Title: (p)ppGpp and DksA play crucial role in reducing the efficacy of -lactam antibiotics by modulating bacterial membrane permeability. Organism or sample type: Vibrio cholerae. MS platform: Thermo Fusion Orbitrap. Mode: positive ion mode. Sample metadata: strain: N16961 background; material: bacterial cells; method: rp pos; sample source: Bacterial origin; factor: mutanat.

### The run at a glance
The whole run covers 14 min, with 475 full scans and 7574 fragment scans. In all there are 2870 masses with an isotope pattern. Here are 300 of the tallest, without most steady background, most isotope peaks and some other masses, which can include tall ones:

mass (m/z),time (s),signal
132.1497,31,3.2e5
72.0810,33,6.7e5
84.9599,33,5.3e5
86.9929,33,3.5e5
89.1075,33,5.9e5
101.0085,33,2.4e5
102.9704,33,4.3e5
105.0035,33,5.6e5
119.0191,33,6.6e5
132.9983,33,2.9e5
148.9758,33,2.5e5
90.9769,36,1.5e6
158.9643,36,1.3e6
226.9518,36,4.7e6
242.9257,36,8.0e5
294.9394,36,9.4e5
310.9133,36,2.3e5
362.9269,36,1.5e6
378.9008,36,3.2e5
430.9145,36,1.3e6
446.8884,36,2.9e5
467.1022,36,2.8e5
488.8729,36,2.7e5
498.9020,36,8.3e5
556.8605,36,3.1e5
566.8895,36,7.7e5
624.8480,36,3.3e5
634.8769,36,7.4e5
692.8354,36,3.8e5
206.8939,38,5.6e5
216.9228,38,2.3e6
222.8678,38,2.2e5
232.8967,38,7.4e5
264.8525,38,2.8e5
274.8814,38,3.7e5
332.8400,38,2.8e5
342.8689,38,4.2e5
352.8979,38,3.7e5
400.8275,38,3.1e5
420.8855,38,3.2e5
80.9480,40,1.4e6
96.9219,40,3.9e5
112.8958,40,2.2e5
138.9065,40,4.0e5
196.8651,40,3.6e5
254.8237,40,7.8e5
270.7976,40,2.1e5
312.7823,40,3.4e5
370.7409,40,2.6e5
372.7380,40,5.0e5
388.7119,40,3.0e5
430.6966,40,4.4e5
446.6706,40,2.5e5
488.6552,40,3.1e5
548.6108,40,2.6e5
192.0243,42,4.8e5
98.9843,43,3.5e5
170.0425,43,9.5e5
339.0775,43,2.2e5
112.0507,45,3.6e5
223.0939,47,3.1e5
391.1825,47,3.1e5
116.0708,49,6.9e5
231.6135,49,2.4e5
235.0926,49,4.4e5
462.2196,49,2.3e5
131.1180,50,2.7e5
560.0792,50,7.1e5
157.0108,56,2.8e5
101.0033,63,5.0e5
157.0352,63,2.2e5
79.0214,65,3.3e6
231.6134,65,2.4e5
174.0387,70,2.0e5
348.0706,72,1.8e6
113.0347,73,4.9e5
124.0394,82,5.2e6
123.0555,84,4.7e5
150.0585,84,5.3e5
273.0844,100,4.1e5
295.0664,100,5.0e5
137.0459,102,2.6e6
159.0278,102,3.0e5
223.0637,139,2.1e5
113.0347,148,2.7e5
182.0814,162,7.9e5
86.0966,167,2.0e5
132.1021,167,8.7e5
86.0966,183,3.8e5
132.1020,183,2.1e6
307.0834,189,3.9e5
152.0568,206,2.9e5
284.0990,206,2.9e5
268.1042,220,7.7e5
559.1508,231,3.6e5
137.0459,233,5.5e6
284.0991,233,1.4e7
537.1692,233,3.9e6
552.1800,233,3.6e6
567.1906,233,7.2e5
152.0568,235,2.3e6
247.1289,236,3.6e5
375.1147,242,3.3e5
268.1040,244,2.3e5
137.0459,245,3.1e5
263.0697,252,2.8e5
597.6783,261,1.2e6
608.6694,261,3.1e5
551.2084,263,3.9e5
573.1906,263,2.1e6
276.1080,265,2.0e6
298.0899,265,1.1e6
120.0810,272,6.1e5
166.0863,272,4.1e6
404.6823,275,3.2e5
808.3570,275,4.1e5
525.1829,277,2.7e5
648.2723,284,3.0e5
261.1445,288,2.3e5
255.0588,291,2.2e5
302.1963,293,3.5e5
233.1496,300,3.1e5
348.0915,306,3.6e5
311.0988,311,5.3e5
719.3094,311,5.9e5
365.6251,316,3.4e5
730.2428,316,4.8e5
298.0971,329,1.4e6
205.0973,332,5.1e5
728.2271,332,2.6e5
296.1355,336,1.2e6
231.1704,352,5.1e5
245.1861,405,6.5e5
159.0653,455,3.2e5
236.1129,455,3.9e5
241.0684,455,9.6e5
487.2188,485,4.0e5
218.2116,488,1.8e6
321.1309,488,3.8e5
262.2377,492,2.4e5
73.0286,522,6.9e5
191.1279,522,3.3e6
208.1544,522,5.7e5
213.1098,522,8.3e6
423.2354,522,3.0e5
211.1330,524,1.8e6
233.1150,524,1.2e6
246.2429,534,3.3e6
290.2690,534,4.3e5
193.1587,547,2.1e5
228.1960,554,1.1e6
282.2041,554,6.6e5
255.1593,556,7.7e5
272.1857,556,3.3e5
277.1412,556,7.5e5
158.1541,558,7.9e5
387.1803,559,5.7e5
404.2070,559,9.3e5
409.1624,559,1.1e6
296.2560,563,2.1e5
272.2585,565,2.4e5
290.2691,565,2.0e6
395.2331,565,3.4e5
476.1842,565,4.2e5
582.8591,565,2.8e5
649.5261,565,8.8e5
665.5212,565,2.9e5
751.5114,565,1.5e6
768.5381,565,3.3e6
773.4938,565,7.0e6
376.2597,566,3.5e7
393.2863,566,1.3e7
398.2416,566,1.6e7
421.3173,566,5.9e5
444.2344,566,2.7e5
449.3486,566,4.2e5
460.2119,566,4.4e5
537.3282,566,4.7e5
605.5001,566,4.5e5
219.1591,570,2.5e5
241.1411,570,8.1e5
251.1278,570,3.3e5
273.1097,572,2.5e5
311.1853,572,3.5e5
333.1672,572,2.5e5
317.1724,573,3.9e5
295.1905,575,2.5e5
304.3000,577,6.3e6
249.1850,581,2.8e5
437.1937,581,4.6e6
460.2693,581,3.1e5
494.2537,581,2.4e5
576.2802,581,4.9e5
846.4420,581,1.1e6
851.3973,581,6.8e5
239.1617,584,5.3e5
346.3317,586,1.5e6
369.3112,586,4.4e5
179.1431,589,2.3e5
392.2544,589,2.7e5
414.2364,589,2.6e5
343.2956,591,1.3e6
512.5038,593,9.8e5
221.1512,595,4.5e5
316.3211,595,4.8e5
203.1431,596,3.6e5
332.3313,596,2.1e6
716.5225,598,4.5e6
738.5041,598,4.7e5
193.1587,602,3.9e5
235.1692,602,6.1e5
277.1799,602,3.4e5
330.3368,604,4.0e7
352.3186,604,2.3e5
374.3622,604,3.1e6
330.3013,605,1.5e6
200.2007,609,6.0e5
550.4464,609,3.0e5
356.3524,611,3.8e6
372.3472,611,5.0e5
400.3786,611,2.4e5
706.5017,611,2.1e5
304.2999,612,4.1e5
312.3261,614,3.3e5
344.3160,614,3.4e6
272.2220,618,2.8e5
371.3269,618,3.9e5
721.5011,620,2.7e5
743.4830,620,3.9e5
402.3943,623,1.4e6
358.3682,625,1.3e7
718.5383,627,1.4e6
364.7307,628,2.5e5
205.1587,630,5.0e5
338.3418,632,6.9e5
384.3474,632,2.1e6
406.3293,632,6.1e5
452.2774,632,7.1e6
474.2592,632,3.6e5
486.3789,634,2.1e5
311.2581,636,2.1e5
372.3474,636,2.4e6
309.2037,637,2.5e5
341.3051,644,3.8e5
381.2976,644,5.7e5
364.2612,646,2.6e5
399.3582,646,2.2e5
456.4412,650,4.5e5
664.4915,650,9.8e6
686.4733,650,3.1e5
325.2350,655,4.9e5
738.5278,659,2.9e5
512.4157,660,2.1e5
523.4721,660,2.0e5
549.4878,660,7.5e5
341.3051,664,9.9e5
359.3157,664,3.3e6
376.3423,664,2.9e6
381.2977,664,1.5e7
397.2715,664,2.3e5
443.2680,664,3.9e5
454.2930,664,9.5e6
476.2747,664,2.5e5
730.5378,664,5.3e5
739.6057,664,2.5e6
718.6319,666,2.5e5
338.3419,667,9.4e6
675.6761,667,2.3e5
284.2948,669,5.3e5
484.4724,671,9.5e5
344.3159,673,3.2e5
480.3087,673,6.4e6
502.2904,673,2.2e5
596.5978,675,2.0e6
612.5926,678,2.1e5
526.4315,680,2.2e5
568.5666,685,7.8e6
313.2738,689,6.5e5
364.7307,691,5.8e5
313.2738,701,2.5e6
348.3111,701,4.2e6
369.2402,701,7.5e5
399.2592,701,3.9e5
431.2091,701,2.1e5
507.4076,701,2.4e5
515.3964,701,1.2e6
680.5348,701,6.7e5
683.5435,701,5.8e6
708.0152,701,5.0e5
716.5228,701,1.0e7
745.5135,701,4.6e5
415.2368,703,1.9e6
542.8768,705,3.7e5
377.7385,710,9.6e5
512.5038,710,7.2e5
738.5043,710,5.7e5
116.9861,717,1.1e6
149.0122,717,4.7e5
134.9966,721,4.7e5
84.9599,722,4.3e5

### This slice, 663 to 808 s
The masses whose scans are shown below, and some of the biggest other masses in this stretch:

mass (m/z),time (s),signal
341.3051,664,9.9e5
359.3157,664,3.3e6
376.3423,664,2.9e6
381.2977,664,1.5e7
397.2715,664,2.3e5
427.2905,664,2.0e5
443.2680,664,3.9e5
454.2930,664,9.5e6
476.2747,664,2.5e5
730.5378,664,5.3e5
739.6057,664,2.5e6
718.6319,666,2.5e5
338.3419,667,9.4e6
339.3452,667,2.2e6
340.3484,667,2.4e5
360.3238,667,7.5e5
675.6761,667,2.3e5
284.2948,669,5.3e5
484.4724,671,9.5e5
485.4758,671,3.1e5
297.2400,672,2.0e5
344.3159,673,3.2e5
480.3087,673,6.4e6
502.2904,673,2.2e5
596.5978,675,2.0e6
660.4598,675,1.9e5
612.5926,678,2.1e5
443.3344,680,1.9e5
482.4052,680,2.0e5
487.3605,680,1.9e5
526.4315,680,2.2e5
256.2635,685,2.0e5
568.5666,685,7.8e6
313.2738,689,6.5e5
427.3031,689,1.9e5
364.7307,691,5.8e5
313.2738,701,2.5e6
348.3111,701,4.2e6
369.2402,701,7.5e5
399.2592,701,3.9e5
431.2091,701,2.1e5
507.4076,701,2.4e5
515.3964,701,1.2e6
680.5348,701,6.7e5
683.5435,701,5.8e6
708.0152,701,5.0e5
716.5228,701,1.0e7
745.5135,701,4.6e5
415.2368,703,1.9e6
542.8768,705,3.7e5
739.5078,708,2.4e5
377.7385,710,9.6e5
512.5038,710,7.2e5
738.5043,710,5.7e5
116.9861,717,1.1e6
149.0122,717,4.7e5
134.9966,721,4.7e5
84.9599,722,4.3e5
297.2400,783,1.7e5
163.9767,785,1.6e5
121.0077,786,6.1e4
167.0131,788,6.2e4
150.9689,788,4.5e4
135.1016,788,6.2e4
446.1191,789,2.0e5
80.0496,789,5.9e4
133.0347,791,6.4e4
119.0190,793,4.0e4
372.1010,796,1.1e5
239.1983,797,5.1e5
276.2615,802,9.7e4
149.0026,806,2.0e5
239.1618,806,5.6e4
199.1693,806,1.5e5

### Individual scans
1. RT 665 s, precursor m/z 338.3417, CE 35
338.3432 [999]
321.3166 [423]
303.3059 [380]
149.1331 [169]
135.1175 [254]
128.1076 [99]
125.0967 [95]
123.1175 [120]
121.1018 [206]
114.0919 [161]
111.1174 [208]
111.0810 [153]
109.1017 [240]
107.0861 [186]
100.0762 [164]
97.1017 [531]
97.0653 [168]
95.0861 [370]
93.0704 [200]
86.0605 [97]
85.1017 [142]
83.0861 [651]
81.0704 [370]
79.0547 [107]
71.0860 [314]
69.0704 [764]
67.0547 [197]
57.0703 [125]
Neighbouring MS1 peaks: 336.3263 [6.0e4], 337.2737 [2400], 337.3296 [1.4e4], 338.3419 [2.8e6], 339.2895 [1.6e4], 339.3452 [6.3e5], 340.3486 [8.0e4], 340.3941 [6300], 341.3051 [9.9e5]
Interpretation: Ion C22H44NO+, likely [M+H]+ of C22H43NO; structure open. Confidence 0.96. Class: Fatty Acyls.
Peaks: 338.3432 = C22H44NO+ (precursor) | 321.3166 = C22H41O+ (NH3 lost) | 303.3059 = C22H39+ (H2O + NH3 lost) | 149.1331 = C11H17+ | 135.1175 = C10H15+ | 128.1076 = C7H14NO+ | 125.0967 = C8H13O+ | 123.1175 = C9H15+ | 121.1018 = C9H13+ | 114.0919 = C6H12NO+ | 111.1174 = C8H15+ | 111.0810 = C7H11O+ | 109.1017 = C8H13+ | 107.0861 = C8H11+ | 100.0762 = C5H10NO+ | 97.1017 = C7H13+ | 97.0653 = C6H9O+ | 95.0861 = C7H11+ | 93.0704 = C7H9+ | 86.0605 = C4H8NO+ | 85.1017 = C6H13+ | 83.0861 = C6H11+ | 81.0704 = C6H9+ | 79.0547 = C6H7+ | 71.0860 = C5H11+ | 69.0704 = C5H9+ | 67.0547 = C5H7+ | 57.0703 = C4H9+

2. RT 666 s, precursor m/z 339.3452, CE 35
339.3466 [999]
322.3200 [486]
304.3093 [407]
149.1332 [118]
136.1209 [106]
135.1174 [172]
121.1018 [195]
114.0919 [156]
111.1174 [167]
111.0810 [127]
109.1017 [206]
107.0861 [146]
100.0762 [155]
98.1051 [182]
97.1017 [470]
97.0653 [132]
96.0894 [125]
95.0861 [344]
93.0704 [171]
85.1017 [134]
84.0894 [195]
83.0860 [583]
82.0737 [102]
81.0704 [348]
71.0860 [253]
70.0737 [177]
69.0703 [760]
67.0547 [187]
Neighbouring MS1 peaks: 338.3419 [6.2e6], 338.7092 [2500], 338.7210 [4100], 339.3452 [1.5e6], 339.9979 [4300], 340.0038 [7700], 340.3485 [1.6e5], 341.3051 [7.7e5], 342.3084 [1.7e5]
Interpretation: Tentatively the lipid FA 22:1 amide (C22H43NO, [M+H]+). What was isolated is the M+1 isotope of that ion. Confidence 0.91.

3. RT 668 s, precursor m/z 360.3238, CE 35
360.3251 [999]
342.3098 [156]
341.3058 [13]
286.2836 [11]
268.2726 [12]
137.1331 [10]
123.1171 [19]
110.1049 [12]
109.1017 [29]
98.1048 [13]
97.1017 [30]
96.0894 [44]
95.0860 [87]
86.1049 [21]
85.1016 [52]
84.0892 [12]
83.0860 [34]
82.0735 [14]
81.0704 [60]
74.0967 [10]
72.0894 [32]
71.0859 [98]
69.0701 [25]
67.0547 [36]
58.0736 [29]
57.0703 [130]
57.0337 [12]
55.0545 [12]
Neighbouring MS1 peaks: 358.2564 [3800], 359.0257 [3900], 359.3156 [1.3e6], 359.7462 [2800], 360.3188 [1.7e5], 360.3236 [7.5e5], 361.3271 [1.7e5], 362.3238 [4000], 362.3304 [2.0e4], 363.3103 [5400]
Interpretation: The ion is C22H43NNaO+. Confidence 0.98. Class: Fatty Acyls. Another ion of the same compound would help confirm this.
Peaks: 360.3251 = C22H43NNaO+ (precursor) | 137.1331 = C10H17+ | 123.1171 = C9H15+ | 109.1017 = C8H13+ | 97.1017 = C7H13+ | 95.0860 = C7H11+ | 85.1016 = C6H13+ | 83.0860 = C6H11+ | 81.0704 = C6H9+ | 71.0859 = C5H11+ | 69.0701 = C5H9+ | 67.0547 = C5H7+ | 57.0703 = C4H9+ | 57.0337 = C3H5O+ | 55.0545 = C4H7+

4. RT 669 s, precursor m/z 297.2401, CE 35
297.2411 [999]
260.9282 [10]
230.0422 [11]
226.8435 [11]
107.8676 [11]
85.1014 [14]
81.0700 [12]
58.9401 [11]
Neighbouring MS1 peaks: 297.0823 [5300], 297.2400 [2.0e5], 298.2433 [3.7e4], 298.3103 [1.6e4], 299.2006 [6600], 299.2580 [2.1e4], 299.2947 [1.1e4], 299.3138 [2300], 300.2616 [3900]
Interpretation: The ion is C16H34NaO3+. Another ion of the same compound would help confirm this.

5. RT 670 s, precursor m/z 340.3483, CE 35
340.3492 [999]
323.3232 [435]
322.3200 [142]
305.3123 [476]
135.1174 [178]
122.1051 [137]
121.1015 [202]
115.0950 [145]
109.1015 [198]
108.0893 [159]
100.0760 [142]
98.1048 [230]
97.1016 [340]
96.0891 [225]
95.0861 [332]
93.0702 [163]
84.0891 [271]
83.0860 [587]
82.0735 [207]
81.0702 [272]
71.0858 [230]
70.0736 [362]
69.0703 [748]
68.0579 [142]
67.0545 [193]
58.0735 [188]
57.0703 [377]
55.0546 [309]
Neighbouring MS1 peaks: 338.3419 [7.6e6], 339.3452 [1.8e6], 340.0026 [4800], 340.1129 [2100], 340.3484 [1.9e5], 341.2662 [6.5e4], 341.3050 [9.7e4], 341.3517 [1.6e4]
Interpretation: Tentatively the lipid FA 22:1 amide (C22H43NO, [M+H]+). What was isolated is the M+2 isotope of that ion. Confidence 0.65.

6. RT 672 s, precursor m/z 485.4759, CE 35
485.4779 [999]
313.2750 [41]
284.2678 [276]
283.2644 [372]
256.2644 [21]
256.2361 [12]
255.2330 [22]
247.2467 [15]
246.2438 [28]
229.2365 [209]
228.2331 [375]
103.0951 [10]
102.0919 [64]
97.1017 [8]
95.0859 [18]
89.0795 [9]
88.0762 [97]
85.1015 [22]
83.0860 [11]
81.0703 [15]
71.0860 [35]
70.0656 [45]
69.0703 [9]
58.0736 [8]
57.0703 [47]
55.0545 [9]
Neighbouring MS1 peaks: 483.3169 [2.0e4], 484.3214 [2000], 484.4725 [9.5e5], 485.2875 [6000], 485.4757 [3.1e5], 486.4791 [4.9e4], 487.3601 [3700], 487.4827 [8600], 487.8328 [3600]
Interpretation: The ion is C30H62NO3+. What was isolated is the M+1 isotope of that ion. Confidence 0.93.

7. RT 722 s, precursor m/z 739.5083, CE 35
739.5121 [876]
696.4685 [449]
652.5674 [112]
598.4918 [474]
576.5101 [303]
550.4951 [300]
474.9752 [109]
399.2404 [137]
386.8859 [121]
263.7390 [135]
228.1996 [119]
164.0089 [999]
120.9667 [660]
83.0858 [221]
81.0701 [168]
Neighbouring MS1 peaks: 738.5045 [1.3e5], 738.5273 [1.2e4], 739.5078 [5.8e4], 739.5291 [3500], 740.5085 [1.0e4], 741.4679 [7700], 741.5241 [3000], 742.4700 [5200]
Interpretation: Ion formula probably C39H74NNaO8P+. What was isolated is the M+1 isotope of that ion.

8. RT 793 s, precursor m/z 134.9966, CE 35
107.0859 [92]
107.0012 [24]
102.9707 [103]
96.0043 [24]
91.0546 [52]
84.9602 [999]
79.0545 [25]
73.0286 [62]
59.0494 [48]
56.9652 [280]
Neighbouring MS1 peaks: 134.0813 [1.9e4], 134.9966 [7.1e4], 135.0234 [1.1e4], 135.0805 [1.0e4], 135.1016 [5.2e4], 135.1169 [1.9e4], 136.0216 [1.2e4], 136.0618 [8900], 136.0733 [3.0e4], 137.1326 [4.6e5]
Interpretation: Likely calcium adduct ion: CaC2H7O4+. Confidence 0.78. The spectrum may be mixed.

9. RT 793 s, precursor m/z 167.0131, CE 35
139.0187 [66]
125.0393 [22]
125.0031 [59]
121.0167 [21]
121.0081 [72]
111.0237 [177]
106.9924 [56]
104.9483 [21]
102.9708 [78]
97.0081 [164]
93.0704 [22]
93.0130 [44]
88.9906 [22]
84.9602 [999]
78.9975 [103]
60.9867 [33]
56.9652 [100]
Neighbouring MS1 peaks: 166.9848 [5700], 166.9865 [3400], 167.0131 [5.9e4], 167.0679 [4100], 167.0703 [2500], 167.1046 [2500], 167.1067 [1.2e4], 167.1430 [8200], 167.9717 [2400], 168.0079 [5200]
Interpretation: Likely calcium adduct ion: CaC5H7N2O2+. Confidence 0.70.

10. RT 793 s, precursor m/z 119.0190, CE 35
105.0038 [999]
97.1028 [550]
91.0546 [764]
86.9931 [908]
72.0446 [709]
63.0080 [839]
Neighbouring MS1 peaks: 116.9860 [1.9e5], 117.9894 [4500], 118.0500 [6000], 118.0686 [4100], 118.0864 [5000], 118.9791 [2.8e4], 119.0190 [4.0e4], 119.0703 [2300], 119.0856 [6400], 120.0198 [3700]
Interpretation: Likely magnesium adduct ion: MgC2H7O4+. This scan alone may not settle the call. Confidence 0.73.

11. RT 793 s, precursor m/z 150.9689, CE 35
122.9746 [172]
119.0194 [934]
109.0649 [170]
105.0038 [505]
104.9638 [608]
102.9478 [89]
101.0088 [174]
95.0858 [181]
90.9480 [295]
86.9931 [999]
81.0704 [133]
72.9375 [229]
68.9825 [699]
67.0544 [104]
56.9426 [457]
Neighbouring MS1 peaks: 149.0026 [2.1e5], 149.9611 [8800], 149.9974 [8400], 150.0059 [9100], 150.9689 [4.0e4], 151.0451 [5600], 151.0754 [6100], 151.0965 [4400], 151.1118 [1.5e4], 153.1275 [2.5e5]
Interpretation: Likely iron adduct ion: FeC2H7O4+. Confidence 0.97.

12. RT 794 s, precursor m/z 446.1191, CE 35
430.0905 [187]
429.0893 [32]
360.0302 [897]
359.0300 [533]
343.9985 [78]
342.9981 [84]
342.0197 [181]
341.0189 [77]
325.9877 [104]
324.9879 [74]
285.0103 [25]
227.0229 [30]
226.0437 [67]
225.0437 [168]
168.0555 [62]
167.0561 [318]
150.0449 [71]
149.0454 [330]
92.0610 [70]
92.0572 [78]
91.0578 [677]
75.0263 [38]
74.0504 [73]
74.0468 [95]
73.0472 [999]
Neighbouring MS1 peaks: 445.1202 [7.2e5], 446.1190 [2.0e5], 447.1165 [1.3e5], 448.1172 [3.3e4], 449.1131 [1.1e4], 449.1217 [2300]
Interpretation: Likely siloxane background ion. Confidence 0.95.

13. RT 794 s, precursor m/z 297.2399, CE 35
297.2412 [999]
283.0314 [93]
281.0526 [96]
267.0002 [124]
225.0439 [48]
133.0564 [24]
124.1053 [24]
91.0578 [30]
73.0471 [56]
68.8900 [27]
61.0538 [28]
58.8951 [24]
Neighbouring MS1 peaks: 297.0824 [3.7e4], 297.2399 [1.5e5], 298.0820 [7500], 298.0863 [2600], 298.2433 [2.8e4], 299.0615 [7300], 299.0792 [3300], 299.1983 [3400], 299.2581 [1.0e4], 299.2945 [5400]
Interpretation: The ion is C16H34NaO3+. Another ion of the same compound would help confirm this.

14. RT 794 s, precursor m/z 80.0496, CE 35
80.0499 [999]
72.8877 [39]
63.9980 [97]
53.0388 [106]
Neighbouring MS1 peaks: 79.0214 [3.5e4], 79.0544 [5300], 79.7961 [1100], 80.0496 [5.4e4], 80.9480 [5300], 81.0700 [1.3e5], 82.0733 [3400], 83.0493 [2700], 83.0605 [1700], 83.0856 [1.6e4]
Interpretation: The ion is C5H6N+.

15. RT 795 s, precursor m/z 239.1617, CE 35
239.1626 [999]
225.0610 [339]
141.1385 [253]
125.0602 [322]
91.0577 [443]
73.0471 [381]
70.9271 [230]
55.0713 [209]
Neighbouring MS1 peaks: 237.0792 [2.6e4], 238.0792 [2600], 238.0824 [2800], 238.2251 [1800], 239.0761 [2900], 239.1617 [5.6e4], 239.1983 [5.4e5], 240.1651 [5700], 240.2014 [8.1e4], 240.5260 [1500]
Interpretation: Likely siloxane background ion. This scan alone may not settle the call. Confidence 0.93. The spectrum may be mixed.

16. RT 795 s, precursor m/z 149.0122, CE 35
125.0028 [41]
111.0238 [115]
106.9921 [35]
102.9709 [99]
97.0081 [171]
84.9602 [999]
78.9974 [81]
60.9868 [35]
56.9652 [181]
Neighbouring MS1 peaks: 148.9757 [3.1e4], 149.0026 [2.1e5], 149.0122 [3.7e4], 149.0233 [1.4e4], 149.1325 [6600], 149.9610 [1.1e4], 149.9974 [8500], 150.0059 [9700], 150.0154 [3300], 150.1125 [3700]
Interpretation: Likely calcium adduct ion: CaC3H9O4+. Confidence 0.54. The spectrum may be mixed.

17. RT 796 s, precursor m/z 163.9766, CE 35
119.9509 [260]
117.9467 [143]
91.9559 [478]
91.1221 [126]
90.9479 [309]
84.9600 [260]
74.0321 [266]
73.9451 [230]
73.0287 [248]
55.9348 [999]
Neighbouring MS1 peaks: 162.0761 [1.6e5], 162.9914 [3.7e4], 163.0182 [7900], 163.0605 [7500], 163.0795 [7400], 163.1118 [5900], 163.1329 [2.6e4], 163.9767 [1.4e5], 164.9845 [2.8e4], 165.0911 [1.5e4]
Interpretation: Likely inorganic or metal-containing ion. Confidence 0.80.

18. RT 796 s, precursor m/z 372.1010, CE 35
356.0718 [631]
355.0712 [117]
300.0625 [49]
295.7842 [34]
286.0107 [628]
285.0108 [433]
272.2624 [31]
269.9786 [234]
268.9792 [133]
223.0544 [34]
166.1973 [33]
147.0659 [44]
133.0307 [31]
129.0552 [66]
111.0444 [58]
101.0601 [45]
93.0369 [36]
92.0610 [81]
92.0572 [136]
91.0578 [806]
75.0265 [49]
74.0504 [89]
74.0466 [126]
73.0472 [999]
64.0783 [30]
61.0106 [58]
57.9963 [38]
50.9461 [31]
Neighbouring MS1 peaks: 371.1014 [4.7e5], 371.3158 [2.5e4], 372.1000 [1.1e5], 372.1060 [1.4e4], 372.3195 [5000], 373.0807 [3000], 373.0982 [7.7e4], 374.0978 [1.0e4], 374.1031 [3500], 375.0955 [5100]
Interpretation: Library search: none. No formula scored well. Small ions: 129.0552 C6H9O3+, 111.0444 C6H7O2+.

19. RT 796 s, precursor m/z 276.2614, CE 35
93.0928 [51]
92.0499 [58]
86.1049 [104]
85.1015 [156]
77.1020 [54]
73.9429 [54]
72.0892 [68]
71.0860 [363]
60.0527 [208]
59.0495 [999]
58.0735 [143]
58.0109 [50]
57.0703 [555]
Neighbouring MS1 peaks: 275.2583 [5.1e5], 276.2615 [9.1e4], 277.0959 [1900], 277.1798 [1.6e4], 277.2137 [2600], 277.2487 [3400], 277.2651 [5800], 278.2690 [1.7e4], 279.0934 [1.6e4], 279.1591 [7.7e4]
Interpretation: Ion C16H35O3+, likely [M+H]+ of C16H34O3; structure open. What was isolated is the M+1 isotope of that ion. Confidence 0.92.

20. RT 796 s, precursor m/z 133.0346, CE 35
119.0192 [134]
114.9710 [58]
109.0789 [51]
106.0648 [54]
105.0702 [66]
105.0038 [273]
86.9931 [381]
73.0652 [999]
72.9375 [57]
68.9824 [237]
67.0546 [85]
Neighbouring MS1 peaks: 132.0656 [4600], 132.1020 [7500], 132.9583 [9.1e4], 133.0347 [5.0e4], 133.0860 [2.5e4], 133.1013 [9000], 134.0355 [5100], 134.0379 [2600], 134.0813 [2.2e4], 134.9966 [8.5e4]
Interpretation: Likely magnesium adduct ion: MgC3H9O4+. Confidence 0.97. The spectrum may be mixed.

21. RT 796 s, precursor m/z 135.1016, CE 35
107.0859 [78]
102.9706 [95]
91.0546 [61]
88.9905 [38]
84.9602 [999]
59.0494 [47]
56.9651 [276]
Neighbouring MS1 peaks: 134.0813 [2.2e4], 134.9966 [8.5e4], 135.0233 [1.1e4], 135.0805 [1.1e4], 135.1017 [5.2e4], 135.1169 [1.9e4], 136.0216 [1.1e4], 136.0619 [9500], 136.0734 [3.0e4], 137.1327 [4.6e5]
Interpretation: Ion formula probably C6H15O3+. Much of the strong signal is not assigned to this ion. The spectrum may be mixed.

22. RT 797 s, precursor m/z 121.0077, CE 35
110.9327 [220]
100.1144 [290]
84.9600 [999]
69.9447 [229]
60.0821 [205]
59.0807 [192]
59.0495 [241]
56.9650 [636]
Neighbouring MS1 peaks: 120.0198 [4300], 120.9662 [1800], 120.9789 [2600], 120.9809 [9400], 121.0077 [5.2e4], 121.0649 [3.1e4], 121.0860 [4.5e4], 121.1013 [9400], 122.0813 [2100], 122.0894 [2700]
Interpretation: Likely inorganic or metal-containing ion. Confidence 0.80. The spectrum may be mixed.

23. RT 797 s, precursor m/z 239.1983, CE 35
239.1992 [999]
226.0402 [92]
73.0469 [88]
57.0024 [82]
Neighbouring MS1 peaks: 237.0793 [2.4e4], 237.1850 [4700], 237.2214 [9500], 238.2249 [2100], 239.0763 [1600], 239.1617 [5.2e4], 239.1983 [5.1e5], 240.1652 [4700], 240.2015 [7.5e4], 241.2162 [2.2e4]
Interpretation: Likely siloxane background ion. This scan alone may not settle the call. Confidence 0.93.

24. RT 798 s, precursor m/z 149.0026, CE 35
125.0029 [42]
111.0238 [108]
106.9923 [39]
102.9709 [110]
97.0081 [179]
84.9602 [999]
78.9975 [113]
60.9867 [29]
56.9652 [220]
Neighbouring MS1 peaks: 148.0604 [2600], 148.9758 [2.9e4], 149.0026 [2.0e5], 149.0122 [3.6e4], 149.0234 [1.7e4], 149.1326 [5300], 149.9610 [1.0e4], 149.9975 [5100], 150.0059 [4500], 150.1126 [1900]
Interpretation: Likely calcium adduct ion: CaC5H5N2O+. Confidence 0.70.

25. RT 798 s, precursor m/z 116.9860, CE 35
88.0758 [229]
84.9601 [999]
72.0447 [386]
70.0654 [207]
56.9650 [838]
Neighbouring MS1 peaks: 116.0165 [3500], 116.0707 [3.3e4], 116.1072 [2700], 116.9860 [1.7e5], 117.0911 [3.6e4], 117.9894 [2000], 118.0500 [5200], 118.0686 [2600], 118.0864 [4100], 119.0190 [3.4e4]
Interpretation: Likely inorganic or metal-containing ion. This scan alone may not settle the call. Confidence 0.78.

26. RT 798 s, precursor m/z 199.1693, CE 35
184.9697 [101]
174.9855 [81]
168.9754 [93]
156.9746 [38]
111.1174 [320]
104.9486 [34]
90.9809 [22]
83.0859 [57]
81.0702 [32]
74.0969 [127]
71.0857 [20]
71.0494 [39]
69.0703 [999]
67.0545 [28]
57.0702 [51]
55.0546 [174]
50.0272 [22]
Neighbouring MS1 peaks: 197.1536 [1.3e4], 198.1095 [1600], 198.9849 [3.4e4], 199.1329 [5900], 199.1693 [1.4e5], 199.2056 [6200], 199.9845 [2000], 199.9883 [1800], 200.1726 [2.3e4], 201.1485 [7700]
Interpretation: Ion C12H23O2+, likely [M+H]+ of C12H22O2; structure open. Confidence 0.86.
Peaks: 111.1174 = C8H15+ (C4H8O2 lost) | 83.0859 = C6H11+ | 69.0703 = C5H9+ | 57.0702 = C4H9+ | 55.0546 = C4H7+

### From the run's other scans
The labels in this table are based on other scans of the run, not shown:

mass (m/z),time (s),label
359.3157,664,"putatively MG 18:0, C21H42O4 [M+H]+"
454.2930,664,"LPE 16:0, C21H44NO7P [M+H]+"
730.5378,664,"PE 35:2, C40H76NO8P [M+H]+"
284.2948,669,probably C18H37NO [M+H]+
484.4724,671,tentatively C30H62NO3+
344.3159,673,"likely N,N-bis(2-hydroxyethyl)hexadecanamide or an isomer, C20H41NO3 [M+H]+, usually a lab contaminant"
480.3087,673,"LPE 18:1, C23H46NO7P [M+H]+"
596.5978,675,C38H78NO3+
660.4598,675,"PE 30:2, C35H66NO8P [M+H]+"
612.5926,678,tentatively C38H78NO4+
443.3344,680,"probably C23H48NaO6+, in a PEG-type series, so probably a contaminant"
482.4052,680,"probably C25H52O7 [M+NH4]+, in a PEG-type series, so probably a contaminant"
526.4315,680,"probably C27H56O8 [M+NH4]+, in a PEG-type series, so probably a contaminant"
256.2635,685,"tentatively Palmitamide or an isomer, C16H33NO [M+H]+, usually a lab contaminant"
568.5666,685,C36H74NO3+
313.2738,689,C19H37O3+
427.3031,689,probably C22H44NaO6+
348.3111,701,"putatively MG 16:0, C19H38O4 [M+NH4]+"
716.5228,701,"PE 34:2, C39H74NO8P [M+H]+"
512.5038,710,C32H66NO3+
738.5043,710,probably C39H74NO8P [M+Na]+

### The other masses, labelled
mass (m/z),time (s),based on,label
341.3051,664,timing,probably [M+H-H2O]+ of the molecule that gives 359.3157 (putatively MG 18:0)
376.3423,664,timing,probably [M+NH4]+ of the molecule that gives 359.3157 (putatively MG 18:0)
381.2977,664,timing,probably [M+Na]+ of the molecule that gives 359.3157 (putatively MG 18:0)
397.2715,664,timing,probably [M+K]+ of the molecule that gives 359.3157 (putatively MG 18:0)
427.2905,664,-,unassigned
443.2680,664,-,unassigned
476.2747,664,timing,probably [M+Na]+ of the molecule that gives 454.2930 (LPE 16:0)
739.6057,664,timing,probably [2M+Na]+ of the molecule that gives 359.3157 (putatively MG 18:0)
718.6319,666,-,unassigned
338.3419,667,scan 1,probably C22H43NO [M+H]+
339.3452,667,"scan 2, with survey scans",probably an isotope peak of 338.3419
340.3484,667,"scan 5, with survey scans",probably an isotope peak of 338.3419
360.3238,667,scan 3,probably C22H43NNaO+
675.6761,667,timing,probably [2M+H]+ of the molecule that gives 338.3419 (C22H43NO)
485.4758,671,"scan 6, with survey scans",probably an isotope peak of 484.4724
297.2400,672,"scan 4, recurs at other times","probably C16H34NaO3+ (perhaps background, or a peak's tail)"
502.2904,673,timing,probably [M+Na]+ of the molecule that gives 480.3087 (LPE 18:1)
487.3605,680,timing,"probably [M+Na]+ of the molecule that gives 482.4052 (C25H52O7), in a PEG-type series, so probably a contaminant"
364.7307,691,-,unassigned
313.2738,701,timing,probably [M+H-H2O]+ of the molecule that gives 348.3111 (putatively MG 16:0)
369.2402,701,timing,probably [M+K]+ of the molecule that gives 348.3111 (putatively MG 16:0)
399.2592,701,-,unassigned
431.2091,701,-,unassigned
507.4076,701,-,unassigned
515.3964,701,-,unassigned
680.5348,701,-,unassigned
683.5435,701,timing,probably [2M+Na]+ of the molecule that gives 348.3111 (putatively MG 16:0)
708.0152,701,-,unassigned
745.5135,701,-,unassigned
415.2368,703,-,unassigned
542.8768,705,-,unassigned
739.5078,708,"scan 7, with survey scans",probably an isotope peak of 738.5043
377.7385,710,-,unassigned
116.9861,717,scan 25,probably an inorganic or metal-containing ion
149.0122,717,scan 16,probably a calcium adduct ion
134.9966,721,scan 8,probably a calcium adduct ion
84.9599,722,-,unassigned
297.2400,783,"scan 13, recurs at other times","probably C16H34NaO3+ (perhaps background, or a peak's tail)"
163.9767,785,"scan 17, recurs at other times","probably an inorganic or metal-containing ion (perhaps background, or a peak's tail)"
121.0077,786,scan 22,probably an inorganic or metal-containing ion
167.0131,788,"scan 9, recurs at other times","probably a calcium adduct ion (perhaps background, or a peak's tail)"
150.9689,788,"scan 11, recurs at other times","probably an iron adduct ion (perhaps background, or a peak's tail)"
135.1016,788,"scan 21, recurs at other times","tentatively C6H15O3+ (the spectrum may be mixed) (perhaps background, or a peak's tail)"
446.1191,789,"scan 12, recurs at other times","probably a siloxane background ion (perhaps background, or a peak's tail)"
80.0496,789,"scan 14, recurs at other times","probably C5H6N+ (perhaps background, or a peak's tail)"
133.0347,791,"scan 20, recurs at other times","probably a magnesium adduct ion (perhaps background, or a peak's tail)"
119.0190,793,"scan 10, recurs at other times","probably a magnesium adduct ion (perhaps background, or a peak's tail)"
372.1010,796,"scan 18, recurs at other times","unassigned (perhaps background, or a peak's tail)"
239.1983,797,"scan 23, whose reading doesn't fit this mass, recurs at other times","unassigned (perhaps background, or a peak's tail)"
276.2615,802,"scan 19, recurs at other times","perhaps an isotope peak of C16H35O3+ (perhaps background, or a peak's tail)"
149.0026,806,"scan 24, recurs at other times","probably a calcium adduct ion (perhaps background, or a peak's tail)"
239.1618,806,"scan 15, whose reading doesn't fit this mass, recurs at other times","unassigned (perhaps background, or a peak's tail)"
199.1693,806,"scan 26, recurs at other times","probably C12H22O2 [M+H]+ (perhaps background, or a peak's tail)"

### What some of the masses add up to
- At 664 s, 2 masses probably come from one molecule, LPE 16:0 (C21H44NO7P): 454.2930 [M+H]+ and 476.2747 [M+Na]+.
- At 664 s, 6 masses probably come from one molecule, putatively MG 18:0 (C21H42O4): 359.3157 [M+H]+, 381.2977 [M+Na]+, 376.3423 [M+NH4]+, 397.2715 [M+K]+, 341.3051 [M+H-H2O]+ and 739.6057 [2M+Na]+.
- At 667 s, 2 masses probably come from one molecule, C22H43NO: 338.3419 [M+H]+ and 675.6761 [2M+H]+.
- At 673 s, 2 masses probably come from one molecule, LPE 18:1 (C23H46NO7P): 480.3087 [M+H]+ and 502.2904 [M+Na]+.
- At 680 s, 2 masses probably come from one molecule, C25H52O7, in a PEG-type series, so probably a contaminant: 482.4052 [M+NH4]+ and 487.3605 [M+Na]+.
- At 701 s, 4 masses probably come from one molecule, putatively MG 16:0 (C19H38O4): 348.3111 [M+NH4]+, 369.2402 [M+K]+, 313.2738 [M+H-H2O]+ and 683.5435 [2M+Na]+.